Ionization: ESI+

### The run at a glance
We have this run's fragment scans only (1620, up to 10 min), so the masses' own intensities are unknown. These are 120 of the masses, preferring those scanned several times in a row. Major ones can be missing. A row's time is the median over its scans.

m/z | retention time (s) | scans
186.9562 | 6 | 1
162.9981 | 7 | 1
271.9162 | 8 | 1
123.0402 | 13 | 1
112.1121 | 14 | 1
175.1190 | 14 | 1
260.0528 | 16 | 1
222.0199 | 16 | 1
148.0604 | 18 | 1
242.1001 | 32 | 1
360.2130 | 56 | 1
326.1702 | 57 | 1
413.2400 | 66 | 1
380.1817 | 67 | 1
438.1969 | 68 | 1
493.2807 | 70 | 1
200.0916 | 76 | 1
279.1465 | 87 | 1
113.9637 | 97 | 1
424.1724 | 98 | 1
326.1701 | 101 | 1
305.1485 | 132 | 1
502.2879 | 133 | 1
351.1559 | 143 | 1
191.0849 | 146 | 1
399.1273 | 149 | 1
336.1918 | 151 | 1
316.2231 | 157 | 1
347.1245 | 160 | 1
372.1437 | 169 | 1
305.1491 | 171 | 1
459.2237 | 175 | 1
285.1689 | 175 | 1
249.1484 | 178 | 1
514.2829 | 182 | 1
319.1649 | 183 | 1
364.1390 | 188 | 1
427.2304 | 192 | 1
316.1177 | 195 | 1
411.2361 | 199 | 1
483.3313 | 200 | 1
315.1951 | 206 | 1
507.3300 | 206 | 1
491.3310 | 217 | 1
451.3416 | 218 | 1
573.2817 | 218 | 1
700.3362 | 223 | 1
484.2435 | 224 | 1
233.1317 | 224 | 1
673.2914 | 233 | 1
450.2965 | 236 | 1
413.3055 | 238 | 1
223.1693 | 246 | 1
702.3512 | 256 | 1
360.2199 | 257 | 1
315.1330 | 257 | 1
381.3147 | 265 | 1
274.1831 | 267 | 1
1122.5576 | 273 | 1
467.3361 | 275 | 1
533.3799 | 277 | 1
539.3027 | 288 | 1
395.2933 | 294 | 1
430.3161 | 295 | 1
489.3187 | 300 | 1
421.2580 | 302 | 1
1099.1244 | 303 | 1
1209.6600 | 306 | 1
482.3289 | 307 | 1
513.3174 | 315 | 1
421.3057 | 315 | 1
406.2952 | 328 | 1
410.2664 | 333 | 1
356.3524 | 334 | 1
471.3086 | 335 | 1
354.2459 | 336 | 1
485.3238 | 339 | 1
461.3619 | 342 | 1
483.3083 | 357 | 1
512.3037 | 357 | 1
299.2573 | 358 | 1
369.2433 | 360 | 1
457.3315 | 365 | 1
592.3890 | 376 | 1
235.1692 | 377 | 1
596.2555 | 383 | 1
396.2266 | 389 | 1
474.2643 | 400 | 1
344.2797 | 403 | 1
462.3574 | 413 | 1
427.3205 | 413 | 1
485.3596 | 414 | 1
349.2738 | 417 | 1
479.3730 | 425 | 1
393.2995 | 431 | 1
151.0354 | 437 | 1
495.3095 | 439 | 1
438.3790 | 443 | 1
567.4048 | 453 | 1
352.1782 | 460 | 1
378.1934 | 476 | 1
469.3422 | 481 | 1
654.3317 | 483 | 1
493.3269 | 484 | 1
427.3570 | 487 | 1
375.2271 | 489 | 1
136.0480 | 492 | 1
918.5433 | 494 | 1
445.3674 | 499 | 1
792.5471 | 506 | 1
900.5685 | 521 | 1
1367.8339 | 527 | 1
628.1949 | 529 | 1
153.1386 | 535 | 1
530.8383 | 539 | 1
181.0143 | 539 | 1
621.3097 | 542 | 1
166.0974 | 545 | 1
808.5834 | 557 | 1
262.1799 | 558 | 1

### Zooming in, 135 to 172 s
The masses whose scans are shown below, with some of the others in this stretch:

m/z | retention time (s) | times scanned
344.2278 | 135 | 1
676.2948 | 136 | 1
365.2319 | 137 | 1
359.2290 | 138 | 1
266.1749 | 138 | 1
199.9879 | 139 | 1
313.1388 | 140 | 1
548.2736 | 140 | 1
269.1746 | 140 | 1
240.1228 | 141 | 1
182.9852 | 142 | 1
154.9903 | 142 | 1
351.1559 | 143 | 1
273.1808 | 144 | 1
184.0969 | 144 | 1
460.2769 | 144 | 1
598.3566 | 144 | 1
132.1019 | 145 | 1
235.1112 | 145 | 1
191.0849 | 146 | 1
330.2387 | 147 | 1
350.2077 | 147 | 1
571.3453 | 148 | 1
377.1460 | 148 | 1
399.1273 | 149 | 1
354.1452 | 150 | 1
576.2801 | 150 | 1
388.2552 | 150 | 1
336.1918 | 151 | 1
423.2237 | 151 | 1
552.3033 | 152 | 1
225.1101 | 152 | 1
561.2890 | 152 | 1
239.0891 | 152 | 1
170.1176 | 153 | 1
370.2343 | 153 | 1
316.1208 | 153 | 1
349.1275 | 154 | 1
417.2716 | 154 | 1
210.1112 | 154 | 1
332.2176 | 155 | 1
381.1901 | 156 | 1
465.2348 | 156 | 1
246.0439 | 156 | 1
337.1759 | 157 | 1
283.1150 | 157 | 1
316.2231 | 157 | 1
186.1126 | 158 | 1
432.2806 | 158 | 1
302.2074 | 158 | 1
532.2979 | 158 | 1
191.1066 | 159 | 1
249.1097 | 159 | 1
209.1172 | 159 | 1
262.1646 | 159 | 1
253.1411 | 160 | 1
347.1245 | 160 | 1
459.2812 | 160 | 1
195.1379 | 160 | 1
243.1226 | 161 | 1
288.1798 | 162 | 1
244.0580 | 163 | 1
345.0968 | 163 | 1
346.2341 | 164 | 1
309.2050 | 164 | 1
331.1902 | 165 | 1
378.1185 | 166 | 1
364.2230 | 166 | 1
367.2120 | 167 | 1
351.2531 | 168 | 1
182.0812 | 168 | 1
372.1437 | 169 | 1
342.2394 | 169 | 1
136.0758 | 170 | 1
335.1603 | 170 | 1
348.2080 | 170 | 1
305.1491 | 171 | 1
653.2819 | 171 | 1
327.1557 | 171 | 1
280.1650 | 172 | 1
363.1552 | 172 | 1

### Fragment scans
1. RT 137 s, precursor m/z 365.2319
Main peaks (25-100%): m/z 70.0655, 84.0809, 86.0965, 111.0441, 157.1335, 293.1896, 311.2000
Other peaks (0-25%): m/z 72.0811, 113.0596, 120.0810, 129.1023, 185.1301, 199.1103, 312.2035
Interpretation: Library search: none. Formula: undetermined. Mass differences fit 3 H2O to 311.2000. Fragments with one fitting formula: 157.1335 C8H17N2O+, 129.1023 C6H13N2O+, 120.0810 C8H10N+, 113.0596 C6H9O2+, 111.0441 C6H7O2+, 86.0965 C5H12N+, 84.0809 C5H10N+, 72.0811 C4H10N+, 70.0655 C4H8N+.

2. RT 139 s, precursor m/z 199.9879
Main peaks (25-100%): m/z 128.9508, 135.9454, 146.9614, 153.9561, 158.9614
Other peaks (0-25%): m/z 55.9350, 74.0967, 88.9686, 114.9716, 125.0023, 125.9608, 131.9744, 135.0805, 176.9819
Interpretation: Likely inorganic or metal-containing ion.

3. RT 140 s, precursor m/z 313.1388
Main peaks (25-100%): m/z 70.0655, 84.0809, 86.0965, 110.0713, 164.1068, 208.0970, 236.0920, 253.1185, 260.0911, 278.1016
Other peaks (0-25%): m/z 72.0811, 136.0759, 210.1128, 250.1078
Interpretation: Tentative composition C14H21N2O6+.
Peaks: 70.0655 C4H8N+; 72.0811 C4H10N+; 84.0809 C5H10N+; 86.0965 C5H12N+; 136.0759 C8H10NO+; 164.1068 C10H14NO+; 208.0970 C11H14NO3+; 210.1128 C11H16NO3+; 236.0920 C12H14NO4+ (loss of C2H7NO2); 250.1078 C13H16NO4+ (loss of CH5NO2); 253.1185 C12H17N2O4+ (loss of C2H4O2); 260.0911 C14H14NO4+ (loss of 2 H2O + NH3); 278.1016 C14H16NO5+ (loss of H2O + NH3)

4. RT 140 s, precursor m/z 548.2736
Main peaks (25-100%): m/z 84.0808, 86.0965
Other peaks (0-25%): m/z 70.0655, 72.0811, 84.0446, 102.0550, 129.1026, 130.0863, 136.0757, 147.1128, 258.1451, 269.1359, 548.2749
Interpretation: A weak lead: LPE 22:6, C27H44NO7P, [M+Na]+. This ion alone may not settle the call.
Peaks: 70.0655 C4H8N+; 72.0811 C4H10N+; 84.0446 C4H6NO+; 84.0808 C5H10N+; 86.0965 C5H12N+; 102.0550 C4H8NO2+; 130.0863 C6H12NO2+; 136.0757 C8H10NO+; 548.2749 precursor

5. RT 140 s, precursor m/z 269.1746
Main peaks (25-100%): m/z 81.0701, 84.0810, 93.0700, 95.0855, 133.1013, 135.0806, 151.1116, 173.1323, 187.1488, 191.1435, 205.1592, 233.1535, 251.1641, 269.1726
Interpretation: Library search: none. Formula: undetermined. Mass differences fit H2O to 251.1641, 2 H2O to 233.1535, CH2O2 + H2O to 205.1592. Fragments with one fitting formula: 135.0806 C9H11O+, 133.1013 C10H13+, 95.0855 C7H11+, 93.0700 C7H9+, 84.0810 C5H10N+, 81.0701 C6H9+.

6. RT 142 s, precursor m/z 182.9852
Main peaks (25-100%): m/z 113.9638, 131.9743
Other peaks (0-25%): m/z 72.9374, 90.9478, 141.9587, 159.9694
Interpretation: Likely inorganic or metal-containing ion.

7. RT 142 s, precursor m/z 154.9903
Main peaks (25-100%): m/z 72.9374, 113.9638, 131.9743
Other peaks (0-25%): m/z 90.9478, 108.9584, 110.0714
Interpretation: Likely inorganic or metal-containing ion.

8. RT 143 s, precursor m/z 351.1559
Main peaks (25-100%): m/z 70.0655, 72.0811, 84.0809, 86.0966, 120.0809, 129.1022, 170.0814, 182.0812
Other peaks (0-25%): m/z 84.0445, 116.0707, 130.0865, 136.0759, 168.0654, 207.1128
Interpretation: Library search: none. Ranked ion formulas (unconfirmed): C17H23N2O6+ 0.22. Fragments with one fitting formula: 170.0814 C8H12NO3+, 136.0759 C8H10NO+, 130.0865 C6H12NO2+, 129.1022 C6H13N2O+, 120.0809 C8H10N+, 116.0707 C5H10NO2+, 86.0966 C5H12N+, 84.0809 C5H10N+, 84.0445 C4H6NO+, 72.0811 C4H10N+, 70.0655 C4H8N+.

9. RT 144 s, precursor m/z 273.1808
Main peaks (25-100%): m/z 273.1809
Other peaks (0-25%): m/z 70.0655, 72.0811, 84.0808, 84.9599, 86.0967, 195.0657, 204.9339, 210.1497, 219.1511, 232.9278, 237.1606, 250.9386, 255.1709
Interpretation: Tentative composition C13H25N2O4+. This scan alone may not settle the call.
Peaks: 70.0655 C4H8N+; 72.0811 C4H10N+; 84.0808 C5H10N+; 86.0967 C5H12N+; 210.1497 C12H20NO2+ (loss of CH5NO2); 237.1606 C13H21N2O2+ (loss of 2 H2O); 255.1709 C13H23N2O3+ (loss of H2O); 273.1809 precursor

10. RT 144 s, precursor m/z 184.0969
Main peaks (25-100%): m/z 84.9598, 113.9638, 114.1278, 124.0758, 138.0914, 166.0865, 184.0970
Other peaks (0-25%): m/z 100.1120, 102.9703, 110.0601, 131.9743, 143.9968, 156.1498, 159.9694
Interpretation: C9H14NO3+; most likely C9H13NO3 as [M+H]+. No structure assigned. This scan alone may not settle the call.
Ranked candidates for C9H13NO3 [M+H]+: 0.06 CC1(C)OC(=O)C2C(=O)NCCC21; 0.04 O=C(O)CC12CCCN1C(=O)CC2 (in silico); 0.90 something else
Peaks: 100.1120 C6H14N+ (loss of C3O3); 110.0601 C6H8NO+ (loss of C3H6O2); 124.0758 C7H10NO+ (loss of C2H4O2); 138.0914 C8H12NO+ (loss of CH2O2); 166.0865 C9H12NO2+ (loss of H2O); 184.0970 precursor

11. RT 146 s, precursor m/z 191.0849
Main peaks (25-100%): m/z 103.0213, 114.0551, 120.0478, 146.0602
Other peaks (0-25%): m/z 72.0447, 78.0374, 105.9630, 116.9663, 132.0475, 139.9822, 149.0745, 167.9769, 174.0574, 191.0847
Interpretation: C7H15N2O2S+; most likely C7H14N2O2S as [M+H]+. No structure assigned. Some main peaks are unassigned, so the spectrum may be mixed.

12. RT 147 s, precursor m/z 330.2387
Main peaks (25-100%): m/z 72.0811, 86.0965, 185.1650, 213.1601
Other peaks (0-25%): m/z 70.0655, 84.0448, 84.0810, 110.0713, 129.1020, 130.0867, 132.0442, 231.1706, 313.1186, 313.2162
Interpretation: C16H32N3O4+; most likely C16H31N3O4 as [M+H]+. No structure assigned.
Ranked candidates for C16H31N3O4 [M+H]+: 0.11 Leu-Val-Val, CC(C)CC(N)C(=O)NC(C(=O)NC(C(=O)O)C(C)C)C(C)C; 0.05 Ile-Val-Val, CCC(C)C(N)C(=O)NC(C(=O)NC(C(=O)O)C(C)C)C(C)C; 0.05 Val-Ile-Val, CCC(C)C(NC(=O)C(N)C(C)C)C(=O)NC(C(=O)O)C(C)C; 0.03 Val-Leu-Val, CC(C)CC(NC(=O)C(N)C(C)C)C(=O)NC(C(=O)O)C(C)C; 0.76 something else
Peaks: 70.0655 C4H8N+; 72.0811 C4H10N+; 84.0448 C4H6NO+; 84.0810 C5H10N+; 86.0965 C5H12N+; 110.0713 C5H8N3+; 129.1020 C6H13N2O+; 130.0867 C6H12NO2+; 132.0442 C8H6NO+; 185.1650 C10H21N2O+; 213.1601 C11H21N2O2+; 231.1706 C11H23N2O3+ (loss of C5H9NO)

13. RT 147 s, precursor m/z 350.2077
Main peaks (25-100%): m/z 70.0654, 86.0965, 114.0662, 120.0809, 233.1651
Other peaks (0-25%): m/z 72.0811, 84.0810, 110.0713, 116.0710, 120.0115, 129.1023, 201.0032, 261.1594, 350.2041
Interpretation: Tentatively Phe-Ile-Ala, CCC(C)C(NC(=O)C(N)Cc1ccccc1)C(=O)NC(C)C(=O)O or a related isomer (C18H27N3O4, [M+H]+). Likely class: Polypeptides.
Ranked candidates for C18H27N3O4 [M+H]+: 0.06 Phe-Ile-Ala, CCC(C)C(NC(=O)C(N)Cc1ccccc1)C(=O)NC(C)C(=O)O; 0.06 Leu-Phe-Ala, CC(C)CC(N)C(=O)NC(Cc1ccccc1)C(=O)NC(C)C(=O)O; 0.04 Ile-Phe-Ala, CCC(C)C(N)C(=O)NC(Cc1ccccc1)C(=O)NC(C)C(=O)O; 0.03 Phe-Ala-Ile, CCC(C)C(NC(=O)C(C)NC(=O)C(N)Cc1ccccc1)C(=O)O; 0.81 something else
Peaks: 70.0654 C4H8N+; 72.0811 C4H10N+; 84.0810 C5H10N+; 86.0965 C5H12N+; 110.0713 C5H8N3+; 114.0662 C4H8N3O+; 120.0809 C8H10N+; 129.1023 C6H13N2O+; 233.1651 C14H21N2O+; 261.1594 C15H21N2O2+ (loss of C3H7NO2); 350.2041 precursor

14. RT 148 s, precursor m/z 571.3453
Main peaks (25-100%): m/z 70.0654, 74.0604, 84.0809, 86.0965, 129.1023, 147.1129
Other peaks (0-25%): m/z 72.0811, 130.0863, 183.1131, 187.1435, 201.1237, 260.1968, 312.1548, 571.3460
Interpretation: Tentative composition C26H47N6O8+.
Peaks: 70.0654 C4H8N+; 72.0811 C4H10N+; 74.0604 C3H8NO+; 84.0809 C5H10N+; 86.0965 C5H12N+; 129.1023 C6H13N2O+; 130.0863 C6H12NO2+; 147.1129 C6H15N2O2+; 183.1131 C9H15N2O2+; 187.1435 C9H19N2O2+; 201.1237 C9H17N2O3+; 260.1968 C12H26N3O3+; 312.1548 C14H22N3O5+; 571.3460 precursor

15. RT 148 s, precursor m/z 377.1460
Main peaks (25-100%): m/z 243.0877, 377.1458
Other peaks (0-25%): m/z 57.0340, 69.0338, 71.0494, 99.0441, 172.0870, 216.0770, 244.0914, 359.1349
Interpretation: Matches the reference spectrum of Riboflavin. Formula C17H20N4O6, ion [M+H]+, structure Cc1cc2nc3c(O)nc(=O)nc-3n(CC(O)C(O)C(O)CO)c2cc1C.
Peaks: 57.0340 C3H5O+; 69.0338 C4H5O+; 71.0494 C4H7O+; 99.0441 C5H7O2+; 172.0870 C10H10N3+; 216.0770 C11H10N3O2+; 243.0877 C12H11N4O2+; 359.1349 C17H19N4O5+ (loss of H2O); 377.1458 precursor

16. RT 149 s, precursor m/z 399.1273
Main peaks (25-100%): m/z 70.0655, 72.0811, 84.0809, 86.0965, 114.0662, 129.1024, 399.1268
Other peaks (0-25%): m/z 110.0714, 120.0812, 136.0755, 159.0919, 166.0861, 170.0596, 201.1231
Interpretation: Elutes with scan 15, and together they fit one molecule, C17H20N4O6, as [M+H]+ there and [M+Na]+ here. [M+Na]+ of C17H20N4O6, probably Riboflavin, Cc1cc2nc3c(=O)[nH]c(=O)nc-3n(CC(O)C(O)C(O)CO)c2cc1C.
Ranked candidates for C17H20N4O6 [M+Na]+: 0.72 Riboflavin, Cc1cc2nc3c(=O)[nH]c(=O)nc-3n(CC(O)C(O)C(O)CO)c2cc1C; 0.28 something else
Peaks: 70.0655 C4H8N+; 72.0811 C4H10N+; 84.0809 C5H10N+; 86.0965 C5H12N+; 110.0714 C5H8N3+; 114.0662 C4H8N3O+; 120.0812 C8H10N+; 129.1024 C6H13N2O+; 136.0755 C8H10NO+; 159.0919 C10H11N2+; 166.0861 C9H12NO2+; 170.0596 C11H8NO+; 201.1231 C9H17N2O3+; 399.1268 precursor

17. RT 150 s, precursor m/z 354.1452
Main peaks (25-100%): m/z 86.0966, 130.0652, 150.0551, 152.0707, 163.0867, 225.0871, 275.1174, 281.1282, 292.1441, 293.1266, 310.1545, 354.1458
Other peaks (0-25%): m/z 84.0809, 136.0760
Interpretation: Tentatively Cc1ncc(CO)c(C2NC(C(=O)O)Cc3c2[nH]c2ccccc32)c1O (C19H19N3O4, [M+H]+).
Ranked candidates for C19H19N3O4 [M+H]+: 0.52 Cc1ncc(CO)c(C2NC(C(=O)O)Cc3c2[nH]c2ccccc32)c1O; 0.48 something else
Peaks: 84.0809 C5H10N+; 86.0966 C5H12N+; 130.0652 C9H8N+; 136.0760 C8H10NO+; 150.0551 C8H8NO2+; 152.0707 C8H10NO2+; 163.0867 C9H11N2O+; 225.0871 C10H13N2O4+; 275.1174 C18H15N2O+ (loss of CH5NO3); 281.1282 C17H17N2O2+ (loss of C2H3NO2); 292.1441 C18H18N3O+ (loss of CH2O3); 310.1545 C18H20N3O2+ (loss of CO2); 354.1458 precursor

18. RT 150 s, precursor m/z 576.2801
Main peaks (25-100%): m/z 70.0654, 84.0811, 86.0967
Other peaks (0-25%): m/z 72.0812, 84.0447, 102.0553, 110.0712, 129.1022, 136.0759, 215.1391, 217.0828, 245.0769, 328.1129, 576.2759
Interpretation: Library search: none. Formula: undetermined. Fragments with one fitting formula: 136.0759 C8H10NO+, 129.1022 C6H13N2O+, 110.0712 C5H8N3+, 102.0553 C4H8NO2+, 86.0967 C5H12N+, 84.0811 C5H10N+, 84.0447 C4H6NO+, 72.0812 C4H10N+, 70.0654 C4H8N+.

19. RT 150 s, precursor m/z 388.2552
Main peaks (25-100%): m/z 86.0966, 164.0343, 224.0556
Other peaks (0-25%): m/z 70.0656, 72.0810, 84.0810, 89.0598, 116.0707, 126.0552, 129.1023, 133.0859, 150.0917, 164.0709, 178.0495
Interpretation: Tentative composition C16H38NO9+. This scan alone may not settle the call.

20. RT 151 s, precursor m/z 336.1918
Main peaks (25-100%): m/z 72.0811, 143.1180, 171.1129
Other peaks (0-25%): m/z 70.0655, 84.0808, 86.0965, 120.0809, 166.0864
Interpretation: Tentatively Ala-Val-Phe, CC(N)C(=O)NC(C(=O)NC(Cc1ccccc1)C(=O)O)C(C)C or a related isomer (C17H25N3O4, [M+H]+). Likely class: Polypeptides.
Ranked candidates for C17H25N3O4 [M+H]+: 0.25 Ala-Val-Phe, CC(N)C(=O)NC(C(=O)NC(Cc1ccccc1)C(=O)O)C(C)C; 0.07 Val-Ala-Phe, CC(NC(=O)C(N)C(C)C)C(=O)NC(Cc1ccccc1)C(=O)O; 0.68 something else
Peaks: 70.0655 C4H8N+; 72.0811 C4H10N+; 84.0808 C5H10N+; 86.0965 C5H12N+; 120.0809 C8H10N+; 143.1180 C7H15N2O+; 166.0864 C9H12NO2+; 171.1129 C8H15N2O2+

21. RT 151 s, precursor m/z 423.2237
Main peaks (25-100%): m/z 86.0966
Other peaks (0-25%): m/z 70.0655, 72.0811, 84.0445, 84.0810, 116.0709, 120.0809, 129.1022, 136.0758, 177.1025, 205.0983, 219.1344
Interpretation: C20H31N4O6+; most likely C20H30N4O6 as [M+H]+. No structure assigned.
Peaks: 70.0655 C4H8N+; 72.0811 C4H10N+; 84.0445 C4H6NO+; 84.0810 C5H10N+; 86.0966 C5H12N+; 116.0709 C5H10NO2+; 120.0809 C8H10N+; 129.1022 C6H13N2O+; 136.0758 C8H10NO+; 177.1025 C10H13N2O+; 219.1344 C9H19N2O4+

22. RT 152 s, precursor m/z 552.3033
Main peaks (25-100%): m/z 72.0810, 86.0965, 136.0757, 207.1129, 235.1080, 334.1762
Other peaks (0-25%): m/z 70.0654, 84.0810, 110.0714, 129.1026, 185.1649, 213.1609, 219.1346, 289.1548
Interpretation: Tentative composition C24H43N5NaO8+. This ion alone may not settle the call.
Peaks: 70.0654 C4H8N+; 72.0810 C4H10N+; 84.0810 C5H10N+; 86.0965 C5H12N+; 110.0714 C5H8N3+; 129.1026 C6H13N2O+; 136.0757 C8H10NO+; 185.1649 C10H21N2O+; 207.1129 C11H15N2O2+; 235.1080 C12H15N2O3+; 289.1548 C16H21N2O3+; 334.1762 C17H24N3O4+

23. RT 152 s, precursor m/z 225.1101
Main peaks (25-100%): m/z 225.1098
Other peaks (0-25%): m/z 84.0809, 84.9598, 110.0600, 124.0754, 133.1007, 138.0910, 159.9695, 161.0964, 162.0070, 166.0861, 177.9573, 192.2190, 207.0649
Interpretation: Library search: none. Formula: undetermined. Fragments with one fitting formula: 133.1007 C10H13+, 84.0809 C5H10N+.

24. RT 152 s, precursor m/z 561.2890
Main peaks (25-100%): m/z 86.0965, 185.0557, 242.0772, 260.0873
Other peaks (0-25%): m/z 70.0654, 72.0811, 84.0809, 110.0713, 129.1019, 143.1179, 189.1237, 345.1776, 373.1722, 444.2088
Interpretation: Tentative composition C23H41N6O10+.
Peaks: 70.0654 C4H8N+; 72.0811 C4H10N+; 84.0809 C5H10N+; 86.0965 C5H12N+; 110.0713 C5H8N3+; 129.1019 C6H13N2O+; 143.1179 C7H15N2O+; 185.0557 C7H9N2O4+; 189.1237 C8H17N2O3+; 242.0772 C9H12N3O5+; 260.0873 C9H14N3O6+; 345.1776 C14H25N4O6+; 373.1722 C15H25N4O7+; 444.2088 C18H30N5O8+

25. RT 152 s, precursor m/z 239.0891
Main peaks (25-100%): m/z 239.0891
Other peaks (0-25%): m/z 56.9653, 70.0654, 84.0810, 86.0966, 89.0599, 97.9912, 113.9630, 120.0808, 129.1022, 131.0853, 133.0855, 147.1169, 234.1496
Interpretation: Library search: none. Formula: undetermined. Fragments with one fitting formula: 129.1022 C6H13N2O+, 120.0808 C8H10N+, 89.0599 C4H9O2+, 86.0966 C5H12N+, 84.0810 C5H10N+, 70.0654 C4H8N+.

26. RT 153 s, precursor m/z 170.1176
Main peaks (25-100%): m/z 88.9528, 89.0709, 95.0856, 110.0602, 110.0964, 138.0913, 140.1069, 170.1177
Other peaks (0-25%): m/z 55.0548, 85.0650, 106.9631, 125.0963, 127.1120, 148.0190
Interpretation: C9H16NO2+; most likely C9H15NO2 as [M+H]+. No structure assigned.
Peaks: 55.0548 C4H7+; 85.0650 C5H9O+ (loss of C4H7NO); 95.0856 C7H11+ (loss of C2H5NO2); 110.0602 C6H8NO+ (loss of C3H8O); 110.0964 C7H12N+ (loss of C2H4O2); 125.0963 C8H13O+ (loss of CH3NO); 127.1120 C8H15O+ (loss of HNCO); 138.0913 C8H12NO+ (loss of CH4O); 140.1069 C8H14NO+ (loss of CH2O); 170.1177 precursor

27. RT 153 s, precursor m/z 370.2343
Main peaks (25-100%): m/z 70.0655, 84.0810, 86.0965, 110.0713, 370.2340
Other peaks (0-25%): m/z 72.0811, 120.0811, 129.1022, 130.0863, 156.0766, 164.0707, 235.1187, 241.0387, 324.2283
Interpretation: Tentative composition C18H32N3O5+. This scan alone may not settle the call.
Peaks: 70.0655 C4H8N+; 72.0811 C4H10N+; 84.0810 C5H10N+; 86.0965 C5H12N+; 110.0713 C5H8N3+; 120.0811 C8H10N+; 129.1022 C6H13N2O+; 130.0863 C6H12NO2+; 156.0766 C6H10N3O2+; 164.0707 C9H10NO2+; 324.2283 C17H30N3O3+ (loss of CH2O2); 370.2340 precursor

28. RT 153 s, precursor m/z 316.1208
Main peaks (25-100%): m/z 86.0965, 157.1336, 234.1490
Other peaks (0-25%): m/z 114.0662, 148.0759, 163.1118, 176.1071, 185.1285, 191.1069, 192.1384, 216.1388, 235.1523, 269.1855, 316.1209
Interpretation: Tentative composition C14H22NO5S+.
Peaks: 86.0965 C5H12N+; 148.0759 C9H10NO+; 163.1118 C11H15O+; 176.1071 C11H14NO+; 191.1069 C12H15O2+; 192.1384 C12H18NO+; 216.1388 C14H18NO+; 234.1490 C14H20NO2+ (loss of H2O3S); 316.1209 precursor

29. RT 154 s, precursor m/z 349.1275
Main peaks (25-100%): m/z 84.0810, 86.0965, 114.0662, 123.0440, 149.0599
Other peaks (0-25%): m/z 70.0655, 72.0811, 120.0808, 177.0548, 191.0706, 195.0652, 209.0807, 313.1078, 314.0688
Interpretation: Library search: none. Formula: undetermined. Mass differences fit 2 H2O to 313.1078. Fragments with one fitting formula: 123.0440 C7H7O2+, 120.0808 C8H10N+, 114.0662 C4H8N3O+, 86.0965 C5H12N+, 84.0810 C5H10N+, 72.0811 C4H10N+, 70.0655 C4H8N+.

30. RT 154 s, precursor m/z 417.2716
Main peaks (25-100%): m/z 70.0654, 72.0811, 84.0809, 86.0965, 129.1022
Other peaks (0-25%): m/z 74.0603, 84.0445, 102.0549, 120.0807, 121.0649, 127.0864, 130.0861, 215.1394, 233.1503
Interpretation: C19H37N4O6+; most likely C19H36N4O6 as [M+H]+. No structure assigned. This scan alone may not settle the call.
Peaks: 70.0654 C4H8N+; 72.0811 C4H10N+; 74.0603 C3H8NO+; 84.0445 C4H6NO+; 84.0809 C5H10N+; 86.0965 C5H12N+; 102.0549 C4H8NO2+; 120.0807 C8H10N+; 121.0649 C8H9O+; 127.0864 C6H11N2O+; 129.1022 C6H13N2O+; 130.0861 C6H12NO2+; 215.1394 C10H19N2O3+; 233.1503 C10H21N2O4+

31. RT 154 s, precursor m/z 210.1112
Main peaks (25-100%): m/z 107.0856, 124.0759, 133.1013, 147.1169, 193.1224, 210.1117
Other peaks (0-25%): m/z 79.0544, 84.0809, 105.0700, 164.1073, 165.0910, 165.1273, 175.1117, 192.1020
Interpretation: Tentative composition C11H16NO3+.
Peaks: 79.0544 C6H7+; 84.0809 C5H10N+; 105.0700 C8H9+; 107.0856 C8H11+; 124.0759 C7H10NO+ (loss of C4H6O2); 133.1013 C10H13+ (loss of CH3NO3); 164.1073 C10H14NO+ (loss of CH2O2); 165.0910 C10H13O2+ (loss of CH3NO); 192.1020 C11H14NO2+ (loss of H2O); 210.1117 precursor

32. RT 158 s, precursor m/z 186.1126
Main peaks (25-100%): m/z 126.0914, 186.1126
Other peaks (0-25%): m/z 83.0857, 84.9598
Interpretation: Ion formula C9H16NO3+; adduct and structure open.
Peaks: 83.0857 C6H11+; 126.0914 C7H12NO+ (loss of C2H4O2); 186.1126 precursor

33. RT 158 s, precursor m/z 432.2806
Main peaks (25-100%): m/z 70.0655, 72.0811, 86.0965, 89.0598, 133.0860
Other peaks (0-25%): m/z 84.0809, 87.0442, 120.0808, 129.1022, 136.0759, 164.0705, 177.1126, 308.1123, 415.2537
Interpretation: Ion formula C18H42NO10+; adduct and structure open. Likely class: Organooxygen compounds.
Peaks: 87.0442 C4H7O2+; 89.0598 C4H9O2+; 133.0860 C6H13O3+; 164.0705 C9H10NO2+; 177.1126 C8H17O4+; 415.2537 C18H39O10+ (loss of NH3)

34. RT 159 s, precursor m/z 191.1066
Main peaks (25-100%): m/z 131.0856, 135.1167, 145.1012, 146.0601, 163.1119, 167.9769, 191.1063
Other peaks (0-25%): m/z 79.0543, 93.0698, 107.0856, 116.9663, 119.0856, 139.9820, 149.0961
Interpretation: Ion formula C12H15O2+; adduct and structure open.
Ranked candidates: 0.18 Ligustilide, CCCC=C1OC(=O)C2=C1CCC=C2 as [M+H]+; 0.04 2,9-dimethyldeca-2,4,6,8-tetraenedial, CC(C=O)=CC=CC=CC=C(C)C=O as [M+H]+; 0.03 O=C1CC2CCC(=O)C2CC=CCCO1 as [M+H-H2O]+; 0.75 something else
Peaks: 79.0543 C6H7+; 93.0698 C7H9+ (loss of C5H6O2); 107.0856 C8H11+ (loss of C4H4O2); 119.0856 C9H11+ (loss of C3H4O2); 131.0856 C10H11+ (loss of C2H4O2); 135.1167 C10H15+ (loss of C2O2); 145.1012 C11H13+ (loss of CH2O2); 149.0961 C10H13O+ (loss of C2H2O); 163.1119 C11H15O+ (loss of CO); 191.1063 precursor

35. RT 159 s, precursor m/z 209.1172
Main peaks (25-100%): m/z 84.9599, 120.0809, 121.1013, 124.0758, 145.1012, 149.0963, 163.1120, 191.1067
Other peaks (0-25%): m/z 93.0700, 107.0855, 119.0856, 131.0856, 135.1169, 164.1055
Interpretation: C12H16O3, [M+H]+: 2-Methyl-3-methoxy-4-phenylbutyric acid or an isomer (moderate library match). C(C)(C(=O)O)C(Cc1ccccc1)OC.
Peaks: 93.0700 C7H9+; 107.0855 C8H11+; 119.0856 C9H11+ (loss of C3H6O3); 121.1013 C9H13+ (loss of C3H4O3); 131.0856 C10H11+ (loss of C2H6O3); 135.1169 C10H15+ (loss of C2H2O3); 145.1012 C11H13+ (loss of CH2O2 + H2O); 149.0963 C10H13O+ (loss of C2H4O2); 163.1120 C11H15O+ (loss of CH2O2); 191.1067 C12H15O2+ (loss of H2O)

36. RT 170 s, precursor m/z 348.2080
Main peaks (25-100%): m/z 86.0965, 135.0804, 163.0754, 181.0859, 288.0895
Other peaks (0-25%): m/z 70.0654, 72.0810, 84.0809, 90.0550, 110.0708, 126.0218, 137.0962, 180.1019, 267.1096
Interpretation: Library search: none. Formula: undetermined. Fragments with one fitting formula: 137.0962 C9H13O+, 135.0804 C9H11O+, 110.0708 C5H8N3+, 90.0550 C3H8NO2+, 86.0965 C5H12N+, 84.0809 C5H10N+, 72.0810 C4H10N+, 70.0654 C4H8N+.

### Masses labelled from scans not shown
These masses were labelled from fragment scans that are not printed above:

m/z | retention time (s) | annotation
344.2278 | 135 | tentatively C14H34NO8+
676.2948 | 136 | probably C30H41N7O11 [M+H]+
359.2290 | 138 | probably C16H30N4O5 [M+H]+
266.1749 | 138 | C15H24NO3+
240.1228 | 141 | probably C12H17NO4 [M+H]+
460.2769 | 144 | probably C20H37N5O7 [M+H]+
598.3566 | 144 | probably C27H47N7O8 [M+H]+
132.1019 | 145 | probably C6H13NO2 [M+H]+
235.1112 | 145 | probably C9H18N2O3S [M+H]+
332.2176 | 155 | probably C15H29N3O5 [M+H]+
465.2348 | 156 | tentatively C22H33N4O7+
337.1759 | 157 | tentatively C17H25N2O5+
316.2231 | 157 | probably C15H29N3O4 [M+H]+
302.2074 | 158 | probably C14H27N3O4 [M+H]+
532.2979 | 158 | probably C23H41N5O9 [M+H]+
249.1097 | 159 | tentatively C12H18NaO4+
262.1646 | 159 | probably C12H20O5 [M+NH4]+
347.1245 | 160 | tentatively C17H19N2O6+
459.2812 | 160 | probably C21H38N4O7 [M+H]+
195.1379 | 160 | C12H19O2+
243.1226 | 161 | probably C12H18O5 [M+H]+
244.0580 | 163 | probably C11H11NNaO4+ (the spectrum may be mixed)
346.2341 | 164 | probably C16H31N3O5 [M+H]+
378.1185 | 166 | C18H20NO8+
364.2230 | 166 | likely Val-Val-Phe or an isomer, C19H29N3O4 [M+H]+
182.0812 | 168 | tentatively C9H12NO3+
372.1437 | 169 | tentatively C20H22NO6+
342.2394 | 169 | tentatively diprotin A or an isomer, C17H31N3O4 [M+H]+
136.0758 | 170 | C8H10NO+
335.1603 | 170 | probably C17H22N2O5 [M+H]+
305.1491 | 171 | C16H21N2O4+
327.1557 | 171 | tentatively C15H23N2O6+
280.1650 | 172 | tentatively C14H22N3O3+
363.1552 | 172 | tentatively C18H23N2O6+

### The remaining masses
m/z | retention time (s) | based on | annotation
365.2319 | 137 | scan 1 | unlabelled
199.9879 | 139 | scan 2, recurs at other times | probably an inorganic or metal-containing ion (perhaps background, or a peak's tail)
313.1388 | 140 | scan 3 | tentatively C14H21N2O6+
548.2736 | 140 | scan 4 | tentatively LPE 22:6, C27H44NO7P [M+Na]+
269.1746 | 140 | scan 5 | unlabelled
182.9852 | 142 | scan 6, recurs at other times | probably an inorganic or metal-containing ion (perhaps background, or a peak's tail)
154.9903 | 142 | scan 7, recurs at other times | probably an inorganic or metal-containing ion (perhaps background, or a peak's tail)
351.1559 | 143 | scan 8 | unlabelled
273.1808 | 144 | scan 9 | tentatively C13H25N2O4+
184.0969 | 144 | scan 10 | probably C9H13NO3 [M+H]+
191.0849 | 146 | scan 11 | probably C7H14N2O2S [M+H]+ (the spectrum may be mixed)
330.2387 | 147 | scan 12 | probably C16H31N3O4 [M+H]+
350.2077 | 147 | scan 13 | tentatively Phe-Ile-Ala or an isomer, C18H27N3O4 [M+H]+
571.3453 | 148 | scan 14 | tentatively C26H47N6O8+
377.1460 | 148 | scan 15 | putatively Riboflavin, C17H20N4O6 [M+H]+
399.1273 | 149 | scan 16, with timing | probably [M+Na]+ of the molecule that gives 377.1460 (putatively Riboflavin)
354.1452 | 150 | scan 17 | tentatively Cc1ncc(CO)c(C2NC(C(=O)O)Cc3c2[nH]c2ccccc32)c1O, C19H19N3O4 [M+H]+
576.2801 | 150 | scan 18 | unlabelled
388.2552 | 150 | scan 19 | tentatively C16H38NO9+
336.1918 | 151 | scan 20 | tentatively Ala-Val-Phe or an isomer, C17H25N3O4 [M+H]+
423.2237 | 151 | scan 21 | probably C20H30N4O6 [M+H]+
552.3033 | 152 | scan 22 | tentatively C24H43N5NaO8+
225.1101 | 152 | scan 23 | unlabelled
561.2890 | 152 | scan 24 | tentatively C23H41N6O10+
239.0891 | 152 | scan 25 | unlabelled
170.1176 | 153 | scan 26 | probably C9H15NO2 [M+H]+
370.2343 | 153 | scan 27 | tentatively C18H32N3O5+
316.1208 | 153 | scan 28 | tentatively C14H22NO5S+
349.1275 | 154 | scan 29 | unlabelled
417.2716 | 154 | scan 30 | probably C19H36N4O6 [M+H]+
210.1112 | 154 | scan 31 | tentatively C11H16NO3+
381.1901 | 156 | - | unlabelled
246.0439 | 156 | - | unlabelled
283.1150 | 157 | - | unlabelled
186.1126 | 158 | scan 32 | C9H16NO3+
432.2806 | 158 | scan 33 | C18H42NO10+
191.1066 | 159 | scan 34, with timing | probably [M+H-H2O]+ of the molecule that gives 209.1172 (tentatively 2-Methyl-3-methoxy-4-phenylbutyric acid or an isomer)
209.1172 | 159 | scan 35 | tentatively 2-Methyl-3-methoxy-4-phenylbutyric acid or an isomer, C12H16O3 [M+H]+
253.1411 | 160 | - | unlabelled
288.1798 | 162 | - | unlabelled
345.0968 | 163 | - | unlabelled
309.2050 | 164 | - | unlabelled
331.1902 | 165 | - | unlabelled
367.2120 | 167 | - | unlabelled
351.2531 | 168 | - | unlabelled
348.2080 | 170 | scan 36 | unlabelled
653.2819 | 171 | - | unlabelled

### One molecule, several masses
- At 148 s, 2 masses probably come from one molecule, putatively Riboflavin (C17H20N4O6): 377.1460 [M+H]+ and 399.1273 [M+Na]+.
- At 159 s, 2 masses probably come from one molecule, tentatively 2-Methyl-3-methoxy-4-phenylbutyric acid or an isomer (C12H16O3): 209.1172 [M+H]+ and 191.1066 [M+H-H2O]+.